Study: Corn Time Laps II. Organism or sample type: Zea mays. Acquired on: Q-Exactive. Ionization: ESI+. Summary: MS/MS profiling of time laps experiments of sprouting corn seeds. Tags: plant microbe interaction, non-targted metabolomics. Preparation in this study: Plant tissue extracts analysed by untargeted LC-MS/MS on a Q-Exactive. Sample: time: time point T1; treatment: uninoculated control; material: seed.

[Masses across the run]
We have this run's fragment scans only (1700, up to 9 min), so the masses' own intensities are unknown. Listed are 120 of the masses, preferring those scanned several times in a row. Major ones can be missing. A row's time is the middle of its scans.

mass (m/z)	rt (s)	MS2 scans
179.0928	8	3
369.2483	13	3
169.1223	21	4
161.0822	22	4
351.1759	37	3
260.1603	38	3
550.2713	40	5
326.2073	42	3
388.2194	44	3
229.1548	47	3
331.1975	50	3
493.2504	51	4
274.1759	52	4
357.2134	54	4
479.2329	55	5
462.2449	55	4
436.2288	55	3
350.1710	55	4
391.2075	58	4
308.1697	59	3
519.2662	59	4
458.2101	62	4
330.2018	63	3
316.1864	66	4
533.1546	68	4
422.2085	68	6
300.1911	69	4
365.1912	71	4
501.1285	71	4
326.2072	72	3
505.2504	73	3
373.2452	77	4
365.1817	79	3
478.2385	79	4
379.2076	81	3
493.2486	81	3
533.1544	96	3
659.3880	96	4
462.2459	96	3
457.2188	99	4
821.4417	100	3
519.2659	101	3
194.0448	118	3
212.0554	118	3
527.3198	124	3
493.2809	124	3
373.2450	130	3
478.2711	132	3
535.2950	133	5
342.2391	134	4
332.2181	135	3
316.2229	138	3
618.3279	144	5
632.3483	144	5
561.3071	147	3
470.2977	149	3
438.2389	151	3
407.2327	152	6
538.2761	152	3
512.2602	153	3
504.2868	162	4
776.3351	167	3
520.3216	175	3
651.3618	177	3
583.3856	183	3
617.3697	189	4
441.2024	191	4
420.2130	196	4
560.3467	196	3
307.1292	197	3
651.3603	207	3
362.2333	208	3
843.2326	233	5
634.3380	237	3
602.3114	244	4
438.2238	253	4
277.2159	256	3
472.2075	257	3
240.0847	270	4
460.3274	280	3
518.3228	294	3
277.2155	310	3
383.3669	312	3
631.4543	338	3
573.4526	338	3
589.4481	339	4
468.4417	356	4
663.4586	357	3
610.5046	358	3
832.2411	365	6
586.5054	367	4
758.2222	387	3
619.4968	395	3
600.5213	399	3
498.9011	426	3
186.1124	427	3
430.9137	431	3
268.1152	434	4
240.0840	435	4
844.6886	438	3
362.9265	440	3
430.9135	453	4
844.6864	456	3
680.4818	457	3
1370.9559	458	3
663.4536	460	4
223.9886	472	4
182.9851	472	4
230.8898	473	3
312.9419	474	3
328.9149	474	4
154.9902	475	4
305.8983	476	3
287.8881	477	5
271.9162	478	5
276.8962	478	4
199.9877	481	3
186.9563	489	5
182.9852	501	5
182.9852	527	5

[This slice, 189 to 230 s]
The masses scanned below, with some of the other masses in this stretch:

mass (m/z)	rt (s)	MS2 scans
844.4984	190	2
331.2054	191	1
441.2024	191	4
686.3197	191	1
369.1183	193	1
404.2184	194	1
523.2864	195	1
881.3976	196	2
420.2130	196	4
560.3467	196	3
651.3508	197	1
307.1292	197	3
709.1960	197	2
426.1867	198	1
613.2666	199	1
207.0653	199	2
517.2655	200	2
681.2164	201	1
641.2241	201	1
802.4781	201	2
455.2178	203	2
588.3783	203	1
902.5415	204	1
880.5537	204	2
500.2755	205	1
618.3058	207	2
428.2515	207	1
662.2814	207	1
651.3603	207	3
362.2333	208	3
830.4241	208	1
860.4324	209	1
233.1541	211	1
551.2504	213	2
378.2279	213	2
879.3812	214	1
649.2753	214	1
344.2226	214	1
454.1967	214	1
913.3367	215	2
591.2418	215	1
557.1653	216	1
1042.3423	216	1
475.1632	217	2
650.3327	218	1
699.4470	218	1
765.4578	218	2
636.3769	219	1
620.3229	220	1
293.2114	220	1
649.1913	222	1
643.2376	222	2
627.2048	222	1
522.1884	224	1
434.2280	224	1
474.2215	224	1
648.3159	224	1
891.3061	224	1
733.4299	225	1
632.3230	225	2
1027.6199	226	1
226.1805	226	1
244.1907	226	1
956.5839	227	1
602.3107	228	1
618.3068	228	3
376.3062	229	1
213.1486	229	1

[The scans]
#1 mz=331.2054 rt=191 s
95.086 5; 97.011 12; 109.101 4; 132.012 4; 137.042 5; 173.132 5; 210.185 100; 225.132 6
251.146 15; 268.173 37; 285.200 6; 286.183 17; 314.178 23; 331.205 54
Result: Ion formula C16H31N2O3S+; adduct and structure open. Confidence 0.96. Likely class: Carboxylic acids and derivatives.
Annotated peaks:
- 331.205: C16H31N2O3S+ (precursor)
- 314.178: C16H28NO3S+
- 286.183: C15H28NO2S+
- 285.200: C15H29N2OS+
- 268.173: C15H26NOS+
- 251.146: C15H23OS+
- 225.132: C13H21OS+
- 210.185: C13H24NO+
- 173.132: C13H17+
- 137.042: C8H9S+
- 109.101: C8H13+
- 97.011: C5H5S+
- 95.086: C7H11+

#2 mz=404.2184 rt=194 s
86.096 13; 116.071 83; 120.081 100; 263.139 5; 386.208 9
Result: Likely formula C21H29N3O5 ([M+H]+, ion C21H30N3O5+). Confidence 0.78.
Candidates for C21H29N3O5 [M+H]+, with the chance of each:
- CCC(C)C(NC=O)C(=O)NC(Cc1ccccc1)C(=O)N1CCCC1C(=O)O (in silico), p=0.12
- other, p=0.88
Annotated peaks:
- 386.208: C21H28N3O4+
- 263.139: C14H19N2O3+
- 120.081: C8H10N+
- 116.071: C5H10NO2+
- 86.096: C5H12N+

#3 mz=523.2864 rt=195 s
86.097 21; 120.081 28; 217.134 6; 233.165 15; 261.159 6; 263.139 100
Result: Formula candidates: C23H43N2O11+ 0.53. Assuming C23H43N2O11+: assigned ions: 263.139 C14H19N2O3+, 261.159 C15H21N2O2+, 233.165 C14H21N2O+, 217.134 C13H17N2O+, 120.081 C8H10N+, 86.097 C5H12N+.

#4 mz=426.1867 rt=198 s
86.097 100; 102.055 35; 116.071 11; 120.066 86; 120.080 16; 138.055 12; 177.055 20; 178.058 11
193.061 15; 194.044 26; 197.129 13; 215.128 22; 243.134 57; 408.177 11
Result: Formula candidates: C19H28N3O8+ 0.63. Top candidate: [M+H]+ of C19H27N3O8. Assuming C19H28N3O8+: assigned product ions: 408.177 C19H26N3O7+, 243.134 C11H19N2O4+, 215.128 C11H19O4+, 197.129 C10H17N2O2+, 194.044 C9H8NO4+, 193.061 C9H9N2O3+, 177.055 C10H9O3+, 138.055 C7H8NO2+, 120.080 C8H10N+, 120.066 C4H10NO3+, 116.071 C5H10NO2+, 102.055 C4H8NO2+, 86.097 C5H12N+. Mass differences fit H2O to 408.177.

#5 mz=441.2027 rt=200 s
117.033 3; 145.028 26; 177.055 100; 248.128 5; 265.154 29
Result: Diferuloyl putrescine, C24H28N2O6, [M+H]+, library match (level 2). SMILES COc1cc(C=CC(=O)NCCCCNC(=O)C=Cc2ccc(O)c(OC)c2)ccc1O Stereochemistry is not determined. Compound class: Benzenoids > Phenols.
Annotated peaks:
- 265.154: C14H21N2O3+
- 248.128: C14H18NO3+
- 177.055: C10H9O3+ feruloyl acylium
- 145.028: C9H5O2+
- 117.033: C8H5O+

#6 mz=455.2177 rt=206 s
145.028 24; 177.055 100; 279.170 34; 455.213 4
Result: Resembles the [M+H]+ spectrum of Diferuloyl putrescine (COc1cc(C=CC(=O)NCCCCNC(=O)C=Cc2ccc(O)c(OC)c2)ccc1O, m/z 441.2020); the precursor differs by +CH2. 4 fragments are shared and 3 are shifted. Ion C25H31N2O6+, neutral C25H30N2O6. Most simply one more CH2 (methylated form or homolog), position undetermined. The scaffold is a hypothesis.
Annotated peaks:
- 455.213: C25H31N2O6+ (precursor)
- 279.170: C15H23N2O3+
- 177.055: C10H9O3+
- 145.028: C9H5O2+

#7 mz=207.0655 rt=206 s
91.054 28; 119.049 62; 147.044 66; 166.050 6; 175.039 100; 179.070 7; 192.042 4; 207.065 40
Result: Ion formula C11H11O4+; adduct and structure open. Confidence 1.00. Likely class: Cinnamic acids and derivatives.
Annotated peaks:
- 207.065: C11H11O4+ (precursor)
- 179.070: C10H11O3+
- 175.039: C10H7O3+
- 147.044: C9H7O2+
- 119.049: C8H7O+
- 91.054: C7H7+

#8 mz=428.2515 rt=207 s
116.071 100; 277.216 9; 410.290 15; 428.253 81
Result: Likely formula C22H35N3O4 ([M+Na]+, ion C22H35N3NaO4+). Confidence 0.86. Likely class: Polypeptides. Another ion of the same compound would help confirm this.
Annotated peaks:
- 428.253: C22H35N3NaO4+ (precursor)
- 277.216: C18H29O2+
- 116.071: C5H10NO2+

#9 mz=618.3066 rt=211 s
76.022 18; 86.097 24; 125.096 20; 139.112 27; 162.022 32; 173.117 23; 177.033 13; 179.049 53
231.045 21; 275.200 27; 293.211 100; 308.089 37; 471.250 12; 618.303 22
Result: Ion formula probably C28H48N3O10S+. Confidence 0.76. Likely class: Carboxylic acids and derivatives.
Annotated peaks:
- 618.303: C28H48N3O10S+ (precursor)
- 308.089: C13H14N3O6+
- 293.211: C18H29O3+
- 275.200: C18H27O2+
- 173.117: C9H17O3+
- 162.022: C5H8NO3S+
- 139.112: C9H15O+
- 125.096: C8H13O+
- 86.097: C5H12N+
- 76.022: C2H6NS+

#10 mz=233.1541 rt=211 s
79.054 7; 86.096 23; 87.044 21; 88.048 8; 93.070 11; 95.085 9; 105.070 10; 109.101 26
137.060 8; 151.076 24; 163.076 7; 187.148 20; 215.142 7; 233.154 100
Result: Mass differences fit CH2O2 to 187.148. Fragments with one fitting formula: 137.060 C8H9O2+, 109.101 C8H13+, 105.070 C8H9+, 95.085 C7H11+, 93.070 C7H9+, 87.044 C4H7O2+, 86.096 C5H12N+, 79.054 C6H7+.

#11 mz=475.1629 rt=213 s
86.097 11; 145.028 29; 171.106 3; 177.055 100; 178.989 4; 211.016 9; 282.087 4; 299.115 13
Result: Formula candidates: C23H28N2O7P+ 0.40. Fragments with one fitting formula: 86.097 C5H12N+.

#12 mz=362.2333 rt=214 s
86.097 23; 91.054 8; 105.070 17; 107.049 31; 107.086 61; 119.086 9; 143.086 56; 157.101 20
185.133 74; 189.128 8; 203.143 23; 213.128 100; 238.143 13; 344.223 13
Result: Ion formula C21H32NO4+; adduct and structure open. Confidence 0.96.
Annotated peaks:
- 344.223: C21H30NO3+
- 238.143: C13H20NO3+
- 213.128: C15H17O+
- 203.143: C14H19O+
- 189.128: C13H17O+
- 185.133: C14H17+
- 157.101: C12H13+
- 143.086: C11H11+
- 119.086: C9H11+
- 107.086: C8H11+
- 107.049: C7H7O+
- 105.070: C8H9+
- 91.054: C7H7+
- 86.097: C5H12N+

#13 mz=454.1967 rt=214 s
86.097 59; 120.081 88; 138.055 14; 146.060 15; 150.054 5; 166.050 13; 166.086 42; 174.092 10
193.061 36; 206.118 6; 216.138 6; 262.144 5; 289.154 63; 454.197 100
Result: Ion formula probably C24H28N3O6+. Confidence 0.66. Likely class: Carboxylic acids and derivatives.
Annotated peaks:
- 454.197: C24H28N3O6+ (precursor)
- 289.154: C16H21N2O3+
- 262.144: C15H20NO3+
- 216.138: C14H18NO+
- 206.118: C12H16NO2+
- 193.061: C9H9N2O3+
- 174.092: C11H12NO+
- 166.086: C9H12NO2+
- 166.050: C8H8NO3+
- 150.054: C8H8NO2+
- 146.060: C9H8NO+
- 138.055: C7H8NO2+
- 120.081: C8H10N+
- 86.097: C5H12N+

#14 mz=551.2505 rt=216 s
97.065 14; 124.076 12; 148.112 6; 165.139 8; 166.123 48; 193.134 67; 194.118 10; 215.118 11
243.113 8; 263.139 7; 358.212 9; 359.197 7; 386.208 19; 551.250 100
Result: Ion formula probably C29H35N4O7+. Confidence 0.51.
Annotated peaks:
- 551.250: C29H35N4O7+ (precursor)
- 386.208: C21H28N3O4+
- 359.197: C20H27N2O4+
- 358.212: C20H28N3O3+
- 263.139: C14H19N2O3+
- 243.113: C14H15N2O2+
- 215.118: C13H15N2O+
- 194.118: C11H16NO2+
- 193.134: C11H17N2O+
- 166.123: C10H16NO+
- 165.139: C10H17N2+
- 148.112: C10H14N+
- 124.076: C7H10NO+
- 97.065: C6H9O+

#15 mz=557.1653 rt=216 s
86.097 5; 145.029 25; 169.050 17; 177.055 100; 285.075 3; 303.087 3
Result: Ion formula C28H29O12+; adduct and structure open. Confidence 0.91. Likely class: Cinnamic acids and derivatives.
Annotated peaks:
- 177.055: C10H9O3+
- 169.050: C8H9O4+
- 145.029: C9H5O2+

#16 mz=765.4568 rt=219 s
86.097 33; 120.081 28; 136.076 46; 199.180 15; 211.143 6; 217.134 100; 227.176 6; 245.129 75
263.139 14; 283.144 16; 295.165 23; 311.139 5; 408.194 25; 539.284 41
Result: Ion formula probably C41H61N6O8+. Confidence 0.66.
Annotated peaks:
- 311.139: C18H19N2O3+
- 295.165: C15H23N2O4+
- 283.144: C17H19N2O2+
- 263.139: C14H19N2O3+
- 245.129: C14H17N2O2+
- 227.176: C12H23N2O2+
- 217.134: C13H17N2O+
- 211.143: C11H19N2O2+
- 199.180: C11H23N2O+
- 136.076: C8H10NO+
- 120.081: C8H10N+
- 86.097: C5H12N+

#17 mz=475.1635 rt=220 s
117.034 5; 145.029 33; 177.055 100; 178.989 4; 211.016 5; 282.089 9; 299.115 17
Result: Level 3: related to the [M+H]+ ion of Diferuloyl putrescine, COc1cc(C=CC(=O)NCCCCNC(=O)C=Cc2ccc(O)c(OC)c2)ccc1O, with +Cl -H (+33.9610 Da). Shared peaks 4, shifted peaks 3. Formula C24H27ClN2O6, [M+H]+. Most simply a chlorinated form, position undetermined. Treat the relationship as a lead only.
Annotated peaks:
- 299.115: C14H20ClN2O3+
- 282.089: C14H17ClNO3+
- 211.016: C10H8ClO3+
- 178.989: C9H4ClO2+
- 177.055: C10H9O3+
- 145.029: C9H5O2+
- 117.034: C8H5O+

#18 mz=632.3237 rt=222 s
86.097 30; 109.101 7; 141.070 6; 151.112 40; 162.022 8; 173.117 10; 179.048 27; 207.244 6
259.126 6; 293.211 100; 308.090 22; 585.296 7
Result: Likely formula C29H49N3O10S ([M+H]+, ion C29H50N3O10S+). Confidence 0.83. Likely class: Carboxylic acids and derivatives.
Annotated peaks:
- 308.090: C10H18N3O6S+
- 293.211: C18H29O3+
- 259.126: C15H19N2S+
- 173.117: C9H17O3+
- 162.022: C5H8NO3S+
- 151.112: C10H15O+
- 141.070: C11H9+
- 109.101: C8H13+
- 86.097: C5H12N+

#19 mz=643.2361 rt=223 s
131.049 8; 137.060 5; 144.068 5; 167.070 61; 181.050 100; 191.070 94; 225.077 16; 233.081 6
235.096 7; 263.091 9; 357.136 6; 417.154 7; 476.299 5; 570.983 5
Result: [M+H]+ of C33H38O13. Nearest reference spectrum HDPP-syringaresinol, COc1cc(C(=O)C(CO)Oc2c(OC)cc(C3OCC4C(c5cc(OC)c(O)c(OC)c5)OCC34)cc2OC)cc(OC)c1O; the fit is partial, so an isomer is as likely.
Annotated peaks:
- 417.154: C22H25O8+
- 263.091: C14H15O5+
- 235.096: C13H15O4+
- 233.081: C13H13O4+
- 225.077: C11H13O5+
- 191.070: C11H11O3+
- 181.050: C9H9O4+
- 167.070: C9H11O3+
- 137.060: C8H9O2+
- 131.049: C9H7O+

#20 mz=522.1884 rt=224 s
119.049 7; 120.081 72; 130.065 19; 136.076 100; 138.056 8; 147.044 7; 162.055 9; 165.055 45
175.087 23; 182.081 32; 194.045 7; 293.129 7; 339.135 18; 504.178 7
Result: Fragments with one fitting formula: 138.056 C7H8NO2+, 136.076 C8H10NO+, 130.065 C9H8N+, 120.081 C8H10N+.

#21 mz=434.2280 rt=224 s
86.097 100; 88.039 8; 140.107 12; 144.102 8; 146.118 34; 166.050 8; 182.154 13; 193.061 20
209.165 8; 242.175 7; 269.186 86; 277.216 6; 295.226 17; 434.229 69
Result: Formula candidates: C22H32N3O6+ 0.39. Fragments with one fitting formula: 146.118 C7H16NO2+, 144.102 C7H14NO2+, 140.107 C8H14NO+, 88.039 C3H6NO2+, 86.097 C5H12N+.

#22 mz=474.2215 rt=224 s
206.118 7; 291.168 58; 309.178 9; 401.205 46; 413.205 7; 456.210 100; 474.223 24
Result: Formula candidates: C22H33N3NaO7+ 0.58. Top candidate: [M+Na]+ of C22H33N3O7. Assuming C22H33N3NaO7+: fragments: 456.210 C22H31N3NaO6+, 413.205 C21H30N2NaO5+, 309.178 C14H26N2NaO4+, 291.168 C14H24N2NaO3+, 206.118 C12H16NO2+. Mass differences fit H2O to 456.210.

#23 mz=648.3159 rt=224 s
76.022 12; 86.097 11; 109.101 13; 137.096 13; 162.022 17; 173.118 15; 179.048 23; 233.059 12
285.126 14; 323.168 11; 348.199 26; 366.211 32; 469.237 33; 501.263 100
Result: Fragments with one fitting formula: 173.118 C9H17O3+, 109.101 C8H13+, 86.097 C5H12N+.

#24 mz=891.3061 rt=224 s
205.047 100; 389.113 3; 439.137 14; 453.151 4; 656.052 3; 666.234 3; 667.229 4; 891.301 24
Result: Likely formula C44H52O18 ([M+Na]+, ion C44H52NaO18+). Confidence 0.80.
Candidates for C44H52O18 [M+Na]+, with the chance of each:
- COc1cc(C(=O)C(CO)Oc2c(OC)cc(C3OCC4C(c5cc(OC)c(OC(CO)C(O)c6cc(OC)c(O)c(OC)c6)c(OC)c5)OCC34)cc2OC)cc(OC)c1O (in silico), p=0.14
- COc1cc(C(=O)C(CO)Oc2c(OC)cc(C(O)C(CO)Oc3c(OC)cc(C4OCC5C(c6cc(OC)c(O)c(OC)c6)OCC45)cc3OC)cc2OC)cc(OC)c1O (in silico), p=0.04
- other, p=0.82
Annotated peaks:
- 891.301: C44H52NaO18+ (precursor)
- 205.047: C9H10NaO4+

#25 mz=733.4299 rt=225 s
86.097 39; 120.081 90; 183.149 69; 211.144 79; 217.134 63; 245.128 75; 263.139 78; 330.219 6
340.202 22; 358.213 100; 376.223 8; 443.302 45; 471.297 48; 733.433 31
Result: Likely formula C40H56N6O7 ([M+H]+, ion C40H57N6O7+). Confidence 0.72.
Annotated peaks:
- 733.433: C40H57N6O7+ (precursor)
- 471.297: C26H39N4O4+
- 376.223: C20H30N3O4+
- 358.213: C20H28N3O3+
- 340.202: C20H26N3O2+
- 263.139: C14H19N2O3+
- 245.128: C14H17N2O2+
- 217.134: C13H17N2O+
- 211.144: C11H19N2O2+
- 183.149: C10H19N2O+
- 120.081: C8H10N+
- 86.097: C5H12N+

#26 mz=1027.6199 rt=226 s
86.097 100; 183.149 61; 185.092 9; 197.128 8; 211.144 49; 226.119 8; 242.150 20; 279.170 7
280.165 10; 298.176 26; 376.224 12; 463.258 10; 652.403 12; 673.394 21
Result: Ion formula probably C51H83N10O12+. Confidence 0.63.
Annotated peaks:
- 298.176: C14H24N3O4+
- 280.165: C14H22N3O3+
- 279.170: C15H23N2O3+
- 242.150: C11H20N3O3+
- 226.119: C10H16N3O3+
- 211.144: C11H19N2O2+
- 197.128: C10H17N2O2+
- 185.092: C8H13N2O3+
- 183.149: C10H19N2O+
- 86.097: C5H12N+

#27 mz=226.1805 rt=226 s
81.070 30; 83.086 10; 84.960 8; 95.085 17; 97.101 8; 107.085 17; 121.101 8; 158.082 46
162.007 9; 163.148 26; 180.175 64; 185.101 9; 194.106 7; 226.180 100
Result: Ion formula C13H24NO2+; adduct and structure open. A better scan would help confirm this. Confidence 0.98.
Candidates, with the chance of each:
- 13-amino-13-oxotridecanoic acid, NC(=O)CCCCCCCCCCCC(=O)O as [M+H-H2O]+ (in silico), p=0.08
- azacyclotetradecane-2,14-dione, O=C1CCCCCCCCCCCC(=O)N1 as [M+H]+, p=0.03
- 12-(methylamino)-12-oxododecanoic acid, CNC(=O)CCCCCCCCCCC(=O)O as [M+H-H2O]+, p=0.03
- other, p=0.86
Annotated peaks:
- 226.180: C13H24NO2+ (precursor)
- 180.175: C12H22N+
- 163.148: C12H19+
- 121.101: C9H13+
- 107.085: C8H11+
- 97.101: C7H13+
- 95.085: C7H11+
- 83.086: C6H11+
- 81.070: C6H9+

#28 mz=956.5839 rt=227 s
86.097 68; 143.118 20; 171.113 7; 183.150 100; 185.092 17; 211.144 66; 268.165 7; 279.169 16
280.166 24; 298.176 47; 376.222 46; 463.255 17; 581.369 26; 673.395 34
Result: Ion formula probably C48H78N9O11+. Confidence 0.51.
Annotated peaks:
- 298.176: C14H24N3O4+
- 280.166: C14H22N3O3+
- 268.165: C13H22N3O3+
- 211.144: C11H19N2O2+
- 185.092: C8H13N2O3+
- 183.150: C10H19N2O+
- 171.113: C8H15N2O2+
- 143.118: C7H15N2O+
- 86.097: C5H12N+

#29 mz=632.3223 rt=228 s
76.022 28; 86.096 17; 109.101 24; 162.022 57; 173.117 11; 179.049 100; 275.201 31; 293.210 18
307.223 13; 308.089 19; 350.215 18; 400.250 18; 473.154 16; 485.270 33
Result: Likely formula C29H49N3O10S ([M+H]+, ion C29H50N3O10S+). Confidence 0.79. Likely class: Carboxylic acids and derivatives.
Annotated peaks:
- 485.270: C24H41N2O6S+
- 350.215: C20H32NO2S+
- 307.223: C14H31N2O5+
- 275.201: C18H27O2+
- 173.117: C9H17O3+
- 162.022: C5H8NO3S+
- 109.101: C8H13+
- 86.096: C5H12N+
- 76.022: C2H6NS+

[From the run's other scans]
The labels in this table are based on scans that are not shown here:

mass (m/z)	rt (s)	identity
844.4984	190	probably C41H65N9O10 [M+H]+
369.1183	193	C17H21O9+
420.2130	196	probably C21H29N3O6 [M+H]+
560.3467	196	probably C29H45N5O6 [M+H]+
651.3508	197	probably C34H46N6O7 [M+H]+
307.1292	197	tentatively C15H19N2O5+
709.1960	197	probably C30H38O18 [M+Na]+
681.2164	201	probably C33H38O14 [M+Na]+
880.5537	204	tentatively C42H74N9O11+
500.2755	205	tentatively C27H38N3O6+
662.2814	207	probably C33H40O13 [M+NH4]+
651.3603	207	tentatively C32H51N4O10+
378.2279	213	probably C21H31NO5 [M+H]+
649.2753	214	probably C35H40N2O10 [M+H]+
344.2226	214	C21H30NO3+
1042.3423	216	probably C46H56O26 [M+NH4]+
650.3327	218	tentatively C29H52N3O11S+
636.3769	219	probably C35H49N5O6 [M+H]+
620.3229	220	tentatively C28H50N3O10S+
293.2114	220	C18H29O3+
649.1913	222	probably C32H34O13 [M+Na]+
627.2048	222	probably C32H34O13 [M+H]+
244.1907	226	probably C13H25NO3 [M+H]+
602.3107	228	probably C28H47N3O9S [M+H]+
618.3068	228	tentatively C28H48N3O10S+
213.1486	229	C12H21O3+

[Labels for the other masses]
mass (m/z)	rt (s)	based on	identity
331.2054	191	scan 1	C16H31N2O3S+
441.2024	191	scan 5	putatively Diferuloyl putrescine, C24H28N2O6 [M+H]+
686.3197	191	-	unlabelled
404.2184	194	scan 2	probably C21H29N3O5 [M+H]+
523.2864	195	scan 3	unlabelled
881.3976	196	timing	probably [2M+H]+ of the molecule that gives 441.2024 (putatively Diferuloyl putrescine)
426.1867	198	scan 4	unlabelled
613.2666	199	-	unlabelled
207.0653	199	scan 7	C11H11O4+
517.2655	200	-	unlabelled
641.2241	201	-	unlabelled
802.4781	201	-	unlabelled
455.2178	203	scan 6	probably C25H30N2O6 [M+H]+
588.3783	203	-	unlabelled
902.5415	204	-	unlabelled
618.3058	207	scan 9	tentatively C28H48N3O10S+
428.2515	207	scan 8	probably C22H35N3O4 [M+Na]+
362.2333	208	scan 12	C21H32NO4+
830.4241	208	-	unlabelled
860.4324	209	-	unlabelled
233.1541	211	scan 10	unlabelled
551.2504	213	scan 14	tentatively C29H35N4O7+
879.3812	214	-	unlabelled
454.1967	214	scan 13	tentatively C24H28N3O6+
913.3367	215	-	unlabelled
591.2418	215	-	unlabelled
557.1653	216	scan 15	C28H29O12+
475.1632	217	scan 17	probably C24H27ClN2O6 [M+H]+
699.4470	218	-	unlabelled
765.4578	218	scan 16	tentatively C41H61N6O8+
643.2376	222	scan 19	tentatively HDPP-syringaresinol or an isomer, C33H38O13 [M+H]+
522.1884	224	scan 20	unlabelled
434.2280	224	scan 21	unlabelled
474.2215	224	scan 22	unlabelled
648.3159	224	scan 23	unlabelled
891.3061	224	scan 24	probably C44H52O18 [M+Na]+
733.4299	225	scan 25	probably C40H56N6O7 [M+H]+
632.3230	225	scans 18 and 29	probably C29H49N3O10S [M+H]+
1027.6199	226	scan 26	tentatively C51H83N10O12+
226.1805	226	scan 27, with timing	probably [M+H-H2O]+ of the molecule that gives 244.1907 (C13H25NO3)
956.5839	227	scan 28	tentatively C48H78N9O11+
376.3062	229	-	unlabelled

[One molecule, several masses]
- At 191 s, 2 masses probably come from one molecule, putatively Diferuloyl putrescine (C24H28N2O6): 441.2024 [M+H]+ and 881.3976 [2M+H]+.
- At 226 s, 2 masses probably come from one molecule, C13H25NO3: 244.1907 [M+H]+ and 226.1805 [M+H-H2O]+.